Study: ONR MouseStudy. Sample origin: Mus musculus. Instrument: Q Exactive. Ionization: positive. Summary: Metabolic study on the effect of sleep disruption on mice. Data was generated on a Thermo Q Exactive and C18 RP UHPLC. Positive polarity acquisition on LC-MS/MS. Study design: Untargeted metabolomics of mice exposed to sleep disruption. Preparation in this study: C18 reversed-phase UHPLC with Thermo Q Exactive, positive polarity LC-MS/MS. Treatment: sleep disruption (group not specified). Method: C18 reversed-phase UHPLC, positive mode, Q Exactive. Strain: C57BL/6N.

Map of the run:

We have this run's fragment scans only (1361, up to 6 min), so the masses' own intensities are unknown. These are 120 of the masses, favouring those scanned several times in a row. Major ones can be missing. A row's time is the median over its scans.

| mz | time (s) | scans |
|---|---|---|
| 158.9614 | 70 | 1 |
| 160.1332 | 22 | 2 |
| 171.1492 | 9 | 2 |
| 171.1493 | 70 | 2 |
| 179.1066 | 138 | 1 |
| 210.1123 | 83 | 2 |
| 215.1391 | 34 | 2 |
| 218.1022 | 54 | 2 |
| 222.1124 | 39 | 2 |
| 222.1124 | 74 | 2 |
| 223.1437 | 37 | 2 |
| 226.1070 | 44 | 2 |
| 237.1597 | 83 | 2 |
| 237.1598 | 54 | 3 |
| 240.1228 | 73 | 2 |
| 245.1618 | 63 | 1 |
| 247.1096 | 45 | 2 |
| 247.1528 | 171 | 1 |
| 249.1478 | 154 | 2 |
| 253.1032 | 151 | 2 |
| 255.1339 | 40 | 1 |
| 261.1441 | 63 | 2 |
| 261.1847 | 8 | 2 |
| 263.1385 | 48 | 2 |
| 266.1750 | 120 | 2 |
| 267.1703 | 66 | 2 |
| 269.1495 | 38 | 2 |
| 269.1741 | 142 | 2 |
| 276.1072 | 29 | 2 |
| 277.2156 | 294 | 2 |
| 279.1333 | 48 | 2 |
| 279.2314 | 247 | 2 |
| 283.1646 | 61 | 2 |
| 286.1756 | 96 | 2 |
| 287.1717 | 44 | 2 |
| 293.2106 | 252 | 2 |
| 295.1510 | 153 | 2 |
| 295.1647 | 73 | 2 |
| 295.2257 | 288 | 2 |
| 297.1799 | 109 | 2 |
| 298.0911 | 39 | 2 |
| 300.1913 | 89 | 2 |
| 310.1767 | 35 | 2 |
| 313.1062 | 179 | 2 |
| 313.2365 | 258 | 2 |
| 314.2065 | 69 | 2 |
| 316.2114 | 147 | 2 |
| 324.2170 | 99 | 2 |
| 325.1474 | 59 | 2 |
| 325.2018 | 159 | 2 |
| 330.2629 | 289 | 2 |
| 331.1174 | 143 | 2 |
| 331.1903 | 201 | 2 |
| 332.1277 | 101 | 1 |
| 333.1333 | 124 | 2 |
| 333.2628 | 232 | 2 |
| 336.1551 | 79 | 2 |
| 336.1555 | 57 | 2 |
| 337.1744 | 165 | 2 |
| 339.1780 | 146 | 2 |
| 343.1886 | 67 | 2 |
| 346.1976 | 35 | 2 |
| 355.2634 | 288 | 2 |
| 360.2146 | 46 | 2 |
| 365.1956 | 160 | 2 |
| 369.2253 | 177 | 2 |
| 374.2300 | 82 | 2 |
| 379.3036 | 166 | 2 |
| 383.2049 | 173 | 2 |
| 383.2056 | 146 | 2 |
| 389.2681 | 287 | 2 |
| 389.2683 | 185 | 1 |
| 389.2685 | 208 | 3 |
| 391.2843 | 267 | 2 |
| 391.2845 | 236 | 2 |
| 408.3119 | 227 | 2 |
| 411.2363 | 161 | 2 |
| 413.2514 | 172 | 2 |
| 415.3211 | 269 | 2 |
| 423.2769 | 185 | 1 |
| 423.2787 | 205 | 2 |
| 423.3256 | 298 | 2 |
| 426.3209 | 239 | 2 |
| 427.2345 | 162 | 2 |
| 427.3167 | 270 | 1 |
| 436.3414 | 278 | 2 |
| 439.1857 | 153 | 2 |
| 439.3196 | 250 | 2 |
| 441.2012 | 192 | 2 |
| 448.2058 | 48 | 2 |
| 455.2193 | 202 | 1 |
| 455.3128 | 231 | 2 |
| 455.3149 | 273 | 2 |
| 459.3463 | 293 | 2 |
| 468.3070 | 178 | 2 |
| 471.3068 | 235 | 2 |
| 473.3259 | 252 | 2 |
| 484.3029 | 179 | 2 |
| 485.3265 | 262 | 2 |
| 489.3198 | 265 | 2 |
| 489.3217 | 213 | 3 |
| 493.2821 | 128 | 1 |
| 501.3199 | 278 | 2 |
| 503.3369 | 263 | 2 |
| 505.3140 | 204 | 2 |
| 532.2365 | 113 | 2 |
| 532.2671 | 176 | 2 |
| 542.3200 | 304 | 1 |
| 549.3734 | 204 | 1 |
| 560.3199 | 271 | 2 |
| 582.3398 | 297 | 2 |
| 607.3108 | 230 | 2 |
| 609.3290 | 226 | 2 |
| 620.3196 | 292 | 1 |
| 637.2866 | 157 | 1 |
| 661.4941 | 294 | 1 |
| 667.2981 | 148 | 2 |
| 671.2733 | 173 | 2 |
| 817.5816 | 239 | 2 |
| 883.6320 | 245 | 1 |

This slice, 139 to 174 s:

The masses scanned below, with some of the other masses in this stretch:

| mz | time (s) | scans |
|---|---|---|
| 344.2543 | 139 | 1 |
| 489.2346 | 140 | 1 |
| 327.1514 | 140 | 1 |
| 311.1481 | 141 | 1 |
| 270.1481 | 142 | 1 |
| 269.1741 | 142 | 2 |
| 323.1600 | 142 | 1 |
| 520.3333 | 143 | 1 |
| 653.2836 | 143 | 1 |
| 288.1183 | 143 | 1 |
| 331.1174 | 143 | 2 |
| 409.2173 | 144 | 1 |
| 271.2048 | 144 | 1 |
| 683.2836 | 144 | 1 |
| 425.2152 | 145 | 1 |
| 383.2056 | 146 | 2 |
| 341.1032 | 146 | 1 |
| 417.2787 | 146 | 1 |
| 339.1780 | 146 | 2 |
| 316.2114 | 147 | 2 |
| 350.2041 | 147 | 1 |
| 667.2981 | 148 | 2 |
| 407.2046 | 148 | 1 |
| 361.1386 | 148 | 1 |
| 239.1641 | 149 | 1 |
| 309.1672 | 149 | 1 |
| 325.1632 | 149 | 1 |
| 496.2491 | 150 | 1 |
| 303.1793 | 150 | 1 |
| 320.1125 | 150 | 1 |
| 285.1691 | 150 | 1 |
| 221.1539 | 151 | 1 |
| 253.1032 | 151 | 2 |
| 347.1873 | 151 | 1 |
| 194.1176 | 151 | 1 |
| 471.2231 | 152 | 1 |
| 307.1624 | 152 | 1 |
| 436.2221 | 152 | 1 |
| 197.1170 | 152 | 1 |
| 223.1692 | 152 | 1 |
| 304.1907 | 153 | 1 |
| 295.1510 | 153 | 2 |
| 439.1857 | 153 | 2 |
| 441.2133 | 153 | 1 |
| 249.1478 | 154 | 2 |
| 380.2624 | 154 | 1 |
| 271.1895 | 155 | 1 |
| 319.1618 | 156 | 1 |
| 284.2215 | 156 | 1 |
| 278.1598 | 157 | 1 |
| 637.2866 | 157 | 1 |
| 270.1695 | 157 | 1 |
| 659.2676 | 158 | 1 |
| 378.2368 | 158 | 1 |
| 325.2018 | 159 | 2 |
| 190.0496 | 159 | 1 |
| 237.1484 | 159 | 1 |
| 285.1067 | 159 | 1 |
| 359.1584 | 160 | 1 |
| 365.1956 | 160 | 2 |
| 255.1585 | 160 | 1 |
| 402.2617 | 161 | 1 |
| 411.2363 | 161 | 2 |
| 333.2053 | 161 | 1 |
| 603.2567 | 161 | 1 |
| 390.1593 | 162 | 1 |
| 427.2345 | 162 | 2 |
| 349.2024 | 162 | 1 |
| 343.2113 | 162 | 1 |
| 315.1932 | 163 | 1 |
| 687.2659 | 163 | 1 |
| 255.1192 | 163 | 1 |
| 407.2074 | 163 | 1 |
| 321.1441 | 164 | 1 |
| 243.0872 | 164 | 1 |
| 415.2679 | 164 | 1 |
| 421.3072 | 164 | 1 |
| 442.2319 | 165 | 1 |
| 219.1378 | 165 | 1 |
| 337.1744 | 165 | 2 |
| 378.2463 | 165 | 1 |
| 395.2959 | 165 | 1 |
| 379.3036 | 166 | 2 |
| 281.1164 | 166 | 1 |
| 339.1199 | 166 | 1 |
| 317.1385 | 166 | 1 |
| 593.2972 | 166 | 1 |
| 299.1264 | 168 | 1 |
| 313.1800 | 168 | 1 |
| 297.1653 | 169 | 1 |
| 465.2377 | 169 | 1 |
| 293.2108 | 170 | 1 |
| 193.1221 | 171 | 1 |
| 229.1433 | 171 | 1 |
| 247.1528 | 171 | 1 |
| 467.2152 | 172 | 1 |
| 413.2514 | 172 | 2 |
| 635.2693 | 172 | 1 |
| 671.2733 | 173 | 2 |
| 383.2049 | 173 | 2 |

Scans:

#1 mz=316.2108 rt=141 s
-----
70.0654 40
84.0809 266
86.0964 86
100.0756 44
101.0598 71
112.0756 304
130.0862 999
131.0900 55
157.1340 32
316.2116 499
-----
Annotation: Ion formula probably C16H30NO5+. Confidence 0.82.
Fragment ions: 316.2116 C16H30NO5+ precursor | 130.0862 C6H12NO2+ (loss of C10H18O3) | 112.0756 C6H10NO+ | 101.0598 C5H9O2+ | 100.0756 C5H10NO+ | 86.0964 C5H12N+ | 84.0809 C5H10N+ | 70.0654 C4H8N+

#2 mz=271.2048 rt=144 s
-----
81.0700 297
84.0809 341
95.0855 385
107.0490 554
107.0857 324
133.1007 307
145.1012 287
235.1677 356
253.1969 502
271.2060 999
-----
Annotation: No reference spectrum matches. No formula scored well. Fragments with one fitting formula: 145.1012 C11H13+, 107.0857 C8H11+, 95.0855 C7H11+, 81.0700 C6H9+.

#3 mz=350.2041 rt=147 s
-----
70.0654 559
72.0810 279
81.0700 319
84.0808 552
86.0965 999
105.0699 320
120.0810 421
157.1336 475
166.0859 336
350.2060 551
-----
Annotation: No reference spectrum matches. No formula scored well. Fragments with one fitting formula: 157.1336 C8H17N2O+, 120.0810 C8H10N+, 105.0699 C8H9+, 86.0965 C5H12N+, 84.0808 C5H10N+, 81.0700 C6H9+, 72.0810 C4H10N+, 70.0654 C4H8N+.

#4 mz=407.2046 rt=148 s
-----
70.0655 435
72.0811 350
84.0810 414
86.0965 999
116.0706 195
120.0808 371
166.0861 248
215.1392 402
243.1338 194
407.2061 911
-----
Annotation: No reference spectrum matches. No formula scored well. Fragments with one fitting formula: 120.0808 C8H10N+, 116.0706 C5H10NO2+, 86.0965 C5H12N+, 84.0810 C5H10N+, 72.0811 C4H10N+, 70.0655 C4H8N+.

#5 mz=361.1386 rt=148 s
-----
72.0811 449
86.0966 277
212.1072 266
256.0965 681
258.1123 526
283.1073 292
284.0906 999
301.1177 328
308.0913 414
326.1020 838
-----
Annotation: Ion formula probably C18H21N2O6+. This ion alone may not settle the call. Confidence 0.85.
Fragment ions: 326.1020 C18H16NO5+ (loss of H2O + NH3) | 308.0913 C18H14NO4+ (loss of 2 H2O + NH3) | 301.1177 C16H17N2O4+ (loss of C2H4O2) | 284.0906 C16H14NO4+ (loss of C2H7NO2) | 283.1073 C16H15N2O3+ (loss of C2H6O3) | 258.1123 C15H16NO3+ (loss of C3H5NO3) | 256.0965 C15H14NO3+ (loss of C3H7NO3) | 212.1072 C14H14NO+ (loss of C4H7NO5) | 86.0966 C5H12N+ | 72.0811 C4H10N+

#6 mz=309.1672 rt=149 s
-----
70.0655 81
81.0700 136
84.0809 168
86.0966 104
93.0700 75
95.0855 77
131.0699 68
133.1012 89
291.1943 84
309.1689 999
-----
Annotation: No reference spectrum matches. No formula scored well. Fragments with one fitting formula: 95.0855 C7H11+, 93.0700 C7H9+, 86.0966 C5H12N+, 84.0809 C5H10N+, 81.0700 C6H9+, 70.0655 C4H8N+.

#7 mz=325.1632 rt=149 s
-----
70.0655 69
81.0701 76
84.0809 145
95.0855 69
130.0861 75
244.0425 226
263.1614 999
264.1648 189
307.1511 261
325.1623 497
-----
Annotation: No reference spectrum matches. Tentative formulas, best first: C11H26N4O5P+, score 0.11. Fragments with one fitting formula: 95.0855 C7H11+, 84.0809 C5H10N+, 81.0701 C6H9+, 70.0655 C4H8N+.

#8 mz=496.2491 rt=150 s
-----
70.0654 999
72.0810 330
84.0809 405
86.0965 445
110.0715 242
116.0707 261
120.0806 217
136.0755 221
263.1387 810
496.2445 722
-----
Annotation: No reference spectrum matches. Tentative formulas, best first: C20H38N3O11+, score 0.77. If C20H38N3O11+: fragment formulas: 263.1387 C14H19N2O3+, 136.0755 C8H10NO+, 120.0806 C8H10N+, 116.0707 C5H10NO2+, 110.0715 C5H8N3+, 86.0965 C5H12N+, 84.0809 C5H10N+, 72.0810 C4H10N+, 70.0654 C4H8N+.

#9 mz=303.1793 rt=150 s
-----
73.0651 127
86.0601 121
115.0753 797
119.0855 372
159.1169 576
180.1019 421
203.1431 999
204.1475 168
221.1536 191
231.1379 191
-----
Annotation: Likely formula C15H26O6 ([M+H]+, ion C15H27O6+). Confidence 0.75.
Fragment ions: 231.1379 C15H19O2+ | 221.1536 C14H21O2+ | 203.1431 C14H19O+ | 159.1169 C12H15+ | 119.0855 C9H11+ | 115.0753 C6H11O2+ (loss of C9H16O4) | 73.0651 C4H9O+

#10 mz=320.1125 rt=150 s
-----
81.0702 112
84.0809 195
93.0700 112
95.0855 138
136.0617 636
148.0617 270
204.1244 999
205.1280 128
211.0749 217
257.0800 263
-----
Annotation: Likely formula C16H14O6 ([M+NH4]+, ion C16H18NO6+).

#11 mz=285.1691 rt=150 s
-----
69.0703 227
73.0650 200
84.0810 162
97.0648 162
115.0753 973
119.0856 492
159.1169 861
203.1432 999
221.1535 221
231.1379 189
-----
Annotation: Comes out with scan 9, and the two masses fit one molecule, C15H26O6, as [M+H]+ there and [M+H-H2O]+ here. From this scan alone: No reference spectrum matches. No formula scored well. Mass differences fit 3 H2O to 231.1379, CH2O2 + H2O to 221.1535. Fragments with one fitting formula: 159.1169 C12H15+, 119.0856 C9H11+, 97.0648 C6H9O+, 84.0810 C5H10N+, 73.0650 C4H9O+, 69.0703 C5H9+.

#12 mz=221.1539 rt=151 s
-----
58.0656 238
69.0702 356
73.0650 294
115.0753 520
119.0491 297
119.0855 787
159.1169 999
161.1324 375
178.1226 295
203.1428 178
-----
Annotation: Likely formula C14H20O2 ([M+H]+, ion C14H21O2+). Confidence 0.87.
Fragment ions: 203.1428 C14H19O+ (loss of H2O) | 161.1324 C12H17+ (loss of C2H4O2) | 159.1169 C12H15+ (loss of C2H6O2) | 119.0855 C9H11+ (loss of C5H10O2) | 119.0491 C8H7O+ (loss of C6H14O) | 115.0753 C6H11O2+ (loss of C8H10) | 73.0650 C4H9O+ (loss of C10H12O) | 69.0702 C5H9+ (loss of C9H12O2)

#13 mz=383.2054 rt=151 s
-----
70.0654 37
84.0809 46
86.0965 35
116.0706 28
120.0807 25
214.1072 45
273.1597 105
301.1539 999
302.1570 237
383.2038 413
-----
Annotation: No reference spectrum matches. Tentative formulas, best first: C14H32N4O6P+, score 0.17.

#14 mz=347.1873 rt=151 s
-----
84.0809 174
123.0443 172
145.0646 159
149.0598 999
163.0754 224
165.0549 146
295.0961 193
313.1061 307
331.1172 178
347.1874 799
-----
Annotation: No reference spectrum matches. No formula scored well. Fragments with one fitting formula: 123.0443 C7H7O2+, 84.0809 C5H10N+.

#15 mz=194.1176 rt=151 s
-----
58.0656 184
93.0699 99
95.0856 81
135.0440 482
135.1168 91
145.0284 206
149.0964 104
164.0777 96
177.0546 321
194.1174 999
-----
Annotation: Ion formula probably C11H16NO2+. Confidence 0.79.
Structure candidates for C11H16NO2 [M]+, most likely first: (4-carboxyphenyl)methyl-trimethylazanium, C[N+](C)(C)Cc1ccc(C(=O)O)cc1, p=0.16 | none of these, p=0.84
Fragment ions: 194.1174 C11H16NO2+ precursor | 149.0964 C10H13O+ (loss of CH3NO) | 135.1168 C10H15+ (loss of CHNO2) | 135.0440 C8H7O2+ (loss of C3H9N) | 95.0856 C7H11+ (loss of C4H5NO2) | 93.0699 C7H9+ (loss of C4H7NO2) | 58.0656 C3H8N+ (loss of C8H8O2)

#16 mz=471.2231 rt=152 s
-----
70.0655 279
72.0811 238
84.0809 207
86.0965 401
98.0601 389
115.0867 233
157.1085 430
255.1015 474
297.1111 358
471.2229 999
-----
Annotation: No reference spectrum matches. Tentative formulas, best first: C24H31N4O6+, score 0.14. Fragments with one fitting formula: 115.0867 C5H11N2O+, 98.0601 C5H8NO+, 86.0965 C5H12N+, 84.0809 C5H10N+, 72.0811 C4H10N+, 70.0655 C4H8N+.

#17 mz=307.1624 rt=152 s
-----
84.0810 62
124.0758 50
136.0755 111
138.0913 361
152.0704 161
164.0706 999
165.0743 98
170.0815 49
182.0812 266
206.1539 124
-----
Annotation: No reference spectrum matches. Tentative formulas, best first: C11H23N4O6+, score 0.27. Fragments with one fitting formula: 84.0810 C5H10N+.

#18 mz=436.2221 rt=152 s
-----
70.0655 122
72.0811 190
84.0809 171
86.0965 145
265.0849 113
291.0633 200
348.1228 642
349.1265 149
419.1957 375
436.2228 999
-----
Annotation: Likely formula C25H29N3O4 ([M+H]+, ion C25H30N3O4+). Confidence 0.89.
Structure candidates for C25H29N3O4 [M+H]+, most likely first: Cadabicine, O=C1C=Cc2ccc(O)c(c2)Oc2ccc(cc2)C=CC(=O)NCCCNCCCCN1, p=0.22 | O=C1C=Cc2ccc(cc2)Oc2cc(ccc2O)C=CC(=O)NCCCNCCCCN1 (in silico), p=0.06 | none of these, p=0.72
Fragment ions: 436.2228 C25H30N3O4+ precursor | 419.1957 C25H27N2O4+ (loss of NH3) | 348.1228 C21H18NO4+ (loss of C4H12N2) | 291.0633 C16H9N3O3+• | 86.0965 C5H12N+ | 84.0809 C5H10N+ | 72.0811 C4H10N+ | 70.0655 C4H8N+

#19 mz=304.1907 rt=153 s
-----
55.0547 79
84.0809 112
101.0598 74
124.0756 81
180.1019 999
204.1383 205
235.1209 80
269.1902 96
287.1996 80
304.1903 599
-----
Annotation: Ion formula probably C18H26NO3+. Confidence 0.82.
Fragment ions: 304.1903 C18H26NO3+ precursor | 204.1383 C13H18NO+ (loss of C5H8O2) | 180.1019 C10H14NO2+ (loss of C8H12O) | 124.0756 C7H10NO+ (loss of C11H16O2) | 101.0598 C5H9O2+ | 84.0809 C5H10N+ | 55.0547 C4H7+

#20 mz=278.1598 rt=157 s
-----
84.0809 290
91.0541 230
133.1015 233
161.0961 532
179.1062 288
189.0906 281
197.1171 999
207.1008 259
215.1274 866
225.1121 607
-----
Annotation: Ion formula C12H24NO6+; adduct and structure open. Confidence 0.97.
Fragment ions: 225.1121 C12H17O4+ (loss of 2 H2O + NH3) | 215.1274 C11H19O4+ (loss of CH5NO2) | 207.1008 C12H15O3+ | 197.1171 C11H17O3+ | 189.0906 C12H13O2+ | 179.1062 C11H15O2+ | 161.0961 C11H13O+ | 91.0541 C7H7+

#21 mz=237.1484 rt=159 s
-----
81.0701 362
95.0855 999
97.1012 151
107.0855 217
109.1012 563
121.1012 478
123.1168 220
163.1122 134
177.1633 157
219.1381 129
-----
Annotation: Ion formula C14H21O3+; adduct and structure open. Confidence 0.99.
Fragment ions: 219.1381 C14H19O2+ (loss of H2O) | 163.1122 C11H15O+ (loss of C3H6O2) | 123.1168 C9H15+ (loss of C5H6O3) | 109.1012 C8H13+ (loss of C6H8O3) | 107.0855 C8H11+ (loss of C6H10O3) | 97.1012 C7H13+ (loss of C7H8O3) | 95.0855 C7H11+ (loss of C7H10O3) | 81.0701 C6H9+ (loss of C8H12O3)

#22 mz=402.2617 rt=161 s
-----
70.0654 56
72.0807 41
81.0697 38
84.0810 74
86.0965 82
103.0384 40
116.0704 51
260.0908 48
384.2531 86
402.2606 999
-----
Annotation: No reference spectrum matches. Tentative formulas, best first: C24H36NO4+, score 0.82; C22H37NNaO4+, score 0.13. The first would be C24H35NO4 as [M+H]+. If C24H36NO4+: fragments: 384.2531 C24H34NO3+, 260.0908 C14H14NO4+, 116.0704 C5H10NO2+, 103.0384 C4H7O3+, 86.0965 C5H12N+, 84.0810 C5H10N+, 81.0697 C6H9+, 72.0807 C4H10N+, 70.0654 C4H8N+.

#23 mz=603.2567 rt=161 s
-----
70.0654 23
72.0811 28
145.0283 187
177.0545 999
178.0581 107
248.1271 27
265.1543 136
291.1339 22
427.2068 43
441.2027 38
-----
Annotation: Likely formula C30H38N2O11 ([M+H]+, ion C30H39N2O11+). Confidence 0.99.
Structure candidates for C30H38N2O11 [M+H]+, most likely first: COc1cc(C=CC(=O)NCCCCNC(=O)C=Cc2ccc(OC3OC(CO)C(O)C(O)C3O)c(OC)c2)ccc1O (in silico), p=0.16 | none of these, p=0.84
Fragment ions: 427.2068 C20H31N2O8+ (loss of C10H8O3) | 265.1543 C14H21N2O3+ | 177.0545 C10H9O3+ | 145.0283 C9H5O2+

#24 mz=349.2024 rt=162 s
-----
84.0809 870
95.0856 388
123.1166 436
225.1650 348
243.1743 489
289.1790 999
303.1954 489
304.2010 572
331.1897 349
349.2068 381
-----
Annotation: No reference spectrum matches. No formula scored well. Fragments with one fitting formula: 123.1166 C9H15+, 95.0856 C7H11+, 84.0809 C5H10N+.

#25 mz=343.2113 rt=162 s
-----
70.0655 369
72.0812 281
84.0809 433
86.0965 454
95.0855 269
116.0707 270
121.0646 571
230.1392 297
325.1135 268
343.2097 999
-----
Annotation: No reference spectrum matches. No formula scored well. Fragments with one fitting formula: 116.0707 C5H10NO2+, 95.0855 C7H11+, 86.0965 C5H12N+, 84.0809 C5H10N+, 72.0812 C4H10N+, 70.0655 C4H8N+.

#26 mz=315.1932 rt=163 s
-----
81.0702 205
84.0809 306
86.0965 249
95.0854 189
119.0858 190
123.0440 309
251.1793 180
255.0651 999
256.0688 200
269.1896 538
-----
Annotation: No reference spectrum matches. No formula scored well. Fragments with one fitting formula: 119.0858 C9H11+, 95.0854 C7H11+, 86.0965 C5H12N+, 84.0809 C5H10N+, 81.0702 C6H9+.

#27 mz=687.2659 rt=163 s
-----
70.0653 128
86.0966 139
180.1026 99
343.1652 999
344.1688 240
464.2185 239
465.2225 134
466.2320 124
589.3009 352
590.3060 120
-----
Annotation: Ion formula probably C34H40N4NaO10+. This ion alone may not settle the call. Confidence 0.50.
Fragment ions: 180.1026 C10H14NO2+ | 86.0966 C5H12N+ | 70.0653 C4H8N+

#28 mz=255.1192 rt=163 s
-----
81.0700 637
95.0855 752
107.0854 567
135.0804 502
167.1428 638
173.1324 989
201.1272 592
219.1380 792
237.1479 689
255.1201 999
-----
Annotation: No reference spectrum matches. No formula scored well. Fragments with one fitting formula: 95.0855 C7H11+, 81.0700 C6H9+.

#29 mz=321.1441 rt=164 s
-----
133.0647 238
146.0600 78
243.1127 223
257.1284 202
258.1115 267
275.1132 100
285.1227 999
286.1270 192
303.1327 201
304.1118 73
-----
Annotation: Ion formula probably C16H21N2O5+. Confidence 0.78.
Fragment ions: 303.1327 C16H19N2O4+ (loss of H2O) | 285.1227 C16H17N2O3+ (loss of 2 H2O) | 258.1115 C15H16NO3+ (loss of CH5NO2) | 257.1284 C15H17N2O2+ (loss of CH2O2 + H2O) | 243.1127 C14H15N2O2+ (loss of C2H6O3) | 146.0600 C9H8NO+ (loss of C7H13NO4) | 133.0647 C9H9O+ (loss of C7H12N2O4)

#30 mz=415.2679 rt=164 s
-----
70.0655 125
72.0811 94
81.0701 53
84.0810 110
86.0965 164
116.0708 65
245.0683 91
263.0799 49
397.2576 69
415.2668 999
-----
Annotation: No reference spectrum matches. Tentative formulas, best first: C23H35N4O3+, score 0.14. Mass differences fit H2O to 397.2576. Fragments with one fitting formula: 116.0708 C5H10NO2+, 86.0965 C5H12N+, 84.0810 C5H10N+, 81.0701 C6H9+, 72.0811 C4H10N+, 70.0655 C4H8N+.

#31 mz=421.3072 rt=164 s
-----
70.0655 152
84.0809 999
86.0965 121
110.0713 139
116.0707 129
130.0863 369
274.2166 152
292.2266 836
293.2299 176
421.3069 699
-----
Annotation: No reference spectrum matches. Tentative formulas, best first: C24H41N2O4+, score 0.20. Fragments with one fitting formula: 130.0863 C6H12NO2+, 116.0707 C5H10NO2+, 86.0965 C5H12N+, 84.0809 C5H10N+, 70.0655 C4H8N+.

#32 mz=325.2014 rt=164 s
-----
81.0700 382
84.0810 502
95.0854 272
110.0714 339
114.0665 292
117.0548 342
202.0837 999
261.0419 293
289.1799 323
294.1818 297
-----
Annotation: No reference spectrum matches. No formula scored well. Mass differences fit 2 H2O to 289.1799. Fragments with one fitting formula: 117.0548 C5H9O3+, 95.0854 C7H11+, 84.0810 C5H10N+, 81.0700 C6H9+.

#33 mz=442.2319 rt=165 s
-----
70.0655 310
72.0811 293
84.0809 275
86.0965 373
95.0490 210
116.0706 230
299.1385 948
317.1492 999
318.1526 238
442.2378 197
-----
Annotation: Likely formula C24H31N3O5 ([M+H]+, ion C24H32N3O5+). A better scan would help confirm this. Confidence 0.73.
Structure candidates for C24H31N3O5 [M+H]+, most likely first: Tyr-Phe-Leu, CC(C)CC(NC(=O)C(Cc1ccccc1)NC(=O)C(N)Cc1ccc(O)cc1)C(=O)O, p=0.06 | Phe-Tyr-Leu, CC(C)CC(NC(=O)C(Cc1ccc(O)cc1)NC(=O)C(N)Cc1ccccc1)C(=O)O, p=0.06 | Phe-Tyr-Ile, CCC(C)C(NC(=O)C(Cc1ccc(O)cc1)NC(=O)C(N)Cc1ccccc1)C(=O)O, p=0.05 | Tyr-Phe-Ile, CCC(C)C(NC(=O)C(Cc1ccccc1)NC(=O)C(N)Cc1ccc(O)cc1)C(=O)O, p=0.03 | none of these, p=0.80
Fragment ions: 442.2378 C24H32N3O5+ precursor | 317.1492 C17H21N2O4+ (loss of C7H11NO) | 299.1385 C17H19N2O3+ (loss of C7H13NO2) | 116.0706 C5H10NO2+ | 95.0490 C6H7O+ | 86.0965 C5H12N+ | 84.0809 C5H10N+ | 72.0811 C4H10N+ | 70.0655 C4H8N+

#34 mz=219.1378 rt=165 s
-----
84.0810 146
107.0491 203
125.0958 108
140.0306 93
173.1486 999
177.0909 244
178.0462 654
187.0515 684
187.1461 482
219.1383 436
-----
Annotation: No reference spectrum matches. No formula scored well. Mass differences fit C3H6 to 177.0909. Fragments with one fitting formula: 84.0810 C5H10N+.

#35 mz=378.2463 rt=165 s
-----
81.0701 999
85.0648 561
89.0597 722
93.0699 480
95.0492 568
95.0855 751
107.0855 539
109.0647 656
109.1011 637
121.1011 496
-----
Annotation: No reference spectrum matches. Tentative formulas, best first: C18H36NO7+, score 0.43. Fragments with one fitting formula: 109.1011 C8H13+, 107.0855 C8H11+, 95.0855 C7H11+, 95.0492 C6H7O+, 93.0699 C7H9+, 89.0597 C4H9O2+, 85.0648 C5H9O+, 81.0701 C6H9+.

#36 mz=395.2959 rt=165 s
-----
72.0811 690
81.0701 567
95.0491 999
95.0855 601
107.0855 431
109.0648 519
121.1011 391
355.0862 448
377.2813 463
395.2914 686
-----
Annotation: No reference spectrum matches. No formula scored well. Fragments with one fitting formula: 107.0855 C8H11+, 95.0855 C7H11+, 81.0701 C6H9+, 72.0811 C4H10N+.

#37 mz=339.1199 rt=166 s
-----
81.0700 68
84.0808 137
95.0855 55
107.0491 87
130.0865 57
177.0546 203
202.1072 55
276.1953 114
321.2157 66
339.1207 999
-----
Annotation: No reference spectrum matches. No formula scored well. Fragments with one fitting formula: 130.0865 C6H12NO2+, 95.0855 C7H11+, 84.0808 C5H10N+, 81.0700 C6H9+.

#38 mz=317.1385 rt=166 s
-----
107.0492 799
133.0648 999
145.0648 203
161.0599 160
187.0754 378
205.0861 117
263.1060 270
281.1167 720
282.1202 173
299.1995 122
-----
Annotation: Likely formula C18H20O5 ([M+H]+, ion C18H21O5+). Confidence 0.76.
Fragment ions: 281.1167 C18H17O3+ (loss of 2 H2O) | 263.1060 C18H15O2+ (loss of 3 H2O) | 205.0861 C12H13O3+ (loss of C6H8O2) | 187.0754 C12H11O2+ (loss of C6H10O3) | 161.0599 C10H9O2+ (loss of C8H12O3) | 145.0648 C10H9O+ (loss of C8H12O4) | 133.0648 C9H9O+ (loss of C9H12O4) | 107.0492 C7H7O+

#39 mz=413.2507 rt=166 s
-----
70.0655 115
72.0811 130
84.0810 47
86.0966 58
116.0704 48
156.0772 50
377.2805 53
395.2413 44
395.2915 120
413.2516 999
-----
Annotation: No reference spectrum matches. No formula scored well. Mass differences fit H2O to 395.2413. Fragments with one fitting formula: 116.0704 C5H10NO2+, 86.0966 C5H12N+, 84.0810 C5H10N+, 72.0811 C4H10N+, 70.0655 C4H8N+.

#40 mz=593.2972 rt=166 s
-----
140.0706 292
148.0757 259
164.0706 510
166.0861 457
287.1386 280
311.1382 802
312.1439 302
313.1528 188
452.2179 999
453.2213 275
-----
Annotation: Likely formula C32H40N4O7 ([M+H]+, ion C32H41N4O7+). Confidence 0.86. Likely class: Tetrapyrroles and derivatives.
Fragment ions: 452.2179 C25H30N3O5+ (loss of C7H11NO2) | 313.1528 C15H23NO6+• | 311.1382 C18H19N2O3+ | 287.1386 C16H19N2O3+ | 166.0861 C9H12NO2+ | 164.0706 C9H10NO2+ | 148.0757 C9H10NO+ | 140.0706 C7H10NO2+

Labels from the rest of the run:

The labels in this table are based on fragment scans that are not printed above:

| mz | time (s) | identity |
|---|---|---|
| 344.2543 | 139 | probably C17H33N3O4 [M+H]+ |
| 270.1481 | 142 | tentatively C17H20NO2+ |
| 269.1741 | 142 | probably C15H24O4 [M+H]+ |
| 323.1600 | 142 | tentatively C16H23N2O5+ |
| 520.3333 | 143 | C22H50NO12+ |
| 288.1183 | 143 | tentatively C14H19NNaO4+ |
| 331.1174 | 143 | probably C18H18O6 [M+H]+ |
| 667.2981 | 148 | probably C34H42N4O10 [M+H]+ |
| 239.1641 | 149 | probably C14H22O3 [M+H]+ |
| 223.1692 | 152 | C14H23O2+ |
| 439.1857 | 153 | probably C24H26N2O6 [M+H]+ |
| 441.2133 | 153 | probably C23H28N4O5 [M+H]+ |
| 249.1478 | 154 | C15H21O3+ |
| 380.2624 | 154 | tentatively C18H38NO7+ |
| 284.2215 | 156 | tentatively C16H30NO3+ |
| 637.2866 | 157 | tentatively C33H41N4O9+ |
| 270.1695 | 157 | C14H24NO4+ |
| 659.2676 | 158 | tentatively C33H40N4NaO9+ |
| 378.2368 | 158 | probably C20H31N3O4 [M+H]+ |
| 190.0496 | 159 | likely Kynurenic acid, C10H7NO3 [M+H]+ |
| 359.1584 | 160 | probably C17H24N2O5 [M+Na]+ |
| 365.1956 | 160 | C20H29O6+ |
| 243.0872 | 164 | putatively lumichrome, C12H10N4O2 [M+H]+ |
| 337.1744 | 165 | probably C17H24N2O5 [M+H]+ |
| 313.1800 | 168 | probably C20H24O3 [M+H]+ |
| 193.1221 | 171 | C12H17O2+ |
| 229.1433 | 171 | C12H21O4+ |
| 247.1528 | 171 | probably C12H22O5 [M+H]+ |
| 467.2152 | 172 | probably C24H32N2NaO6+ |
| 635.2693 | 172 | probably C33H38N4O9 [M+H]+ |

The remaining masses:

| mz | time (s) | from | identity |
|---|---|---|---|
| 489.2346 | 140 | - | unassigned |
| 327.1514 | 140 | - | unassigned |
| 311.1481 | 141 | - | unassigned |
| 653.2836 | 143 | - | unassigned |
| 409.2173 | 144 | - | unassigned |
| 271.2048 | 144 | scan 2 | unassigned |
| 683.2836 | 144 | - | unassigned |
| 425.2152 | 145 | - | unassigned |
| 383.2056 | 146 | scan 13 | unassigned |
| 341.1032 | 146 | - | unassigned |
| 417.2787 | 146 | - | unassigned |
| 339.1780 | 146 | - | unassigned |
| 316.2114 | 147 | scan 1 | tentatively C16H30NO5+ |
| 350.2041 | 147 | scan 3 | unassigned |
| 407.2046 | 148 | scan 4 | unassigned |
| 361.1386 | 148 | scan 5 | tentatively C18H21N2O6+ |
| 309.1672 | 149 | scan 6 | unassigned |
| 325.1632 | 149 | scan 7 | unassigned |
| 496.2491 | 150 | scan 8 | unassigned |
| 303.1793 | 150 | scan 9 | probably C15H26O6 [M+H]+ |
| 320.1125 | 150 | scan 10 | probably C16H14O6 [M+NH4]+ |
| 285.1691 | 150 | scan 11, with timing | probably [M+H-H2O]+ of the molecule that gives 303.1793 (C15H26O6) |
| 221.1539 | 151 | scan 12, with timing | probably [M+H-H2O]+ of the molecule that gives 239.1641 (C14H22O3) |
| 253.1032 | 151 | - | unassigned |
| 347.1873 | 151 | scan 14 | unassigned |
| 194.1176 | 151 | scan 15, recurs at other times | tentatively C11H16NO2+ (perhaps background, or a peak's tail) |
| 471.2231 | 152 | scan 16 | unassigned |
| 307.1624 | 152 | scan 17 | unassigned |
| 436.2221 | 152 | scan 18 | probably C25H29N3O4 [M+H]+ |
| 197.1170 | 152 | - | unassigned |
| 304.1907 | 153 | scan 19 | tentatively C18H26NO3+ |
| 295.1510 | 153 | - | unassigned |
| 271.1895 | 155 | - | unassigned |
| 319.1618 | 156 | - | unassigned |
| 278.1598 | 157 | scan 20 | C12H24NO6+ |
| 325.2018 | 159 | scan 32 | unassigned |
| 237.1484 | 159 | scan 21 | C14H21O3+ |
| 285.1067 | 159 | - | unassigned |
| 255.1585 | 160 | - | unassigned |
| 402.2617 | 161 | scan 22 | unassigned |
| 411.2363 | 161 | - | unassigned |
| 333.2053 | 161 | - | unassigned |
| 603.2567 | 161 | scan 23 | probably C30H38N2O11 [M+H]+ |
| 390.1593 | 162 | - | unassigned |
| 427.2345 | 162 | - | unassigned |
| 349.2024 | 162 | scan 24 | unassigned |
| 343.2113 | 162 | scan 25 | unassigned |
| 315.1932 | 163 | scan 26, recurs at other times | unassigned (perhaps background, or a peak's tail) |
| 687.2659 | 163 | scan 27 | tentatively C34H40N4NaO10+ |
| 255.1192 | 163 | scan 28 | unassigned |
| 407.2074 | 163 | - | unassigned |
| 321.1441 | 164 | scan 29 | tentatively C16H21N2O5+ |
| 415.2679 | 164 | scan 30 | unassigned |
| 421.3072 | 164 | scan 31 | unassigned |
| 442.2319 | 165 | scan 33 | probably C24H31N3O5 [M+H]+ |
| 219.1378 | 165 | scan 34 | unassigned |
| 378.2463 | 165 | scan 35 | unassigned |
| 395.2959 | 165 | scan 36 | unassigned |
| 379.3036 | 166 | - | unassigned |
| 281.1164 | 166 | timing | probably [M+H-2H2O]+ of the molecule that gives 317.1385 (C18H20O5) |
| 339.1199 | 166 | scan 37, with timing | probably [M+Na]+ of the molecule that gives 317.1385 (C18H20O5) |
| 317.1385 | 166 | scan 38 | probably C18H20O5 [M+H]+ |
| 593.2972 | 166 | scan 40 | probably C32H40N4O7 [M+H]+ |
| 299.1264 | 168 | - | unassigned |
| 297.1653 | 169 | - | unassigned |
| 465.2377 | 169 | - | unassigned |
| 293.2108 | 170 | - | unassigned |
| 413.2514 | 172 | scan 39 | unassigned |
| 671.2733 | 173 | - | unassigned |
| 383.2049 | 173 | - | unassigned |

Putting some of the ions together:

- At 149 s, 2 masses probably come from one molecule, C14H22O3: 239.1641 [M+H]+ and 221.1539 [M+H-H2O]+.
- At 150 s, 2 masses probably come from one molecule, C15H26O6: 303.1793 [M+H]+ and 285.1691 [M+H-H2O]+.
- At 166 s, 3 masses probably come from one molecule, C18H20O5: 317.1385 [M+H]+, 339.1199 [M+Na]+ and 281.1164 [M+H-2H2O]+.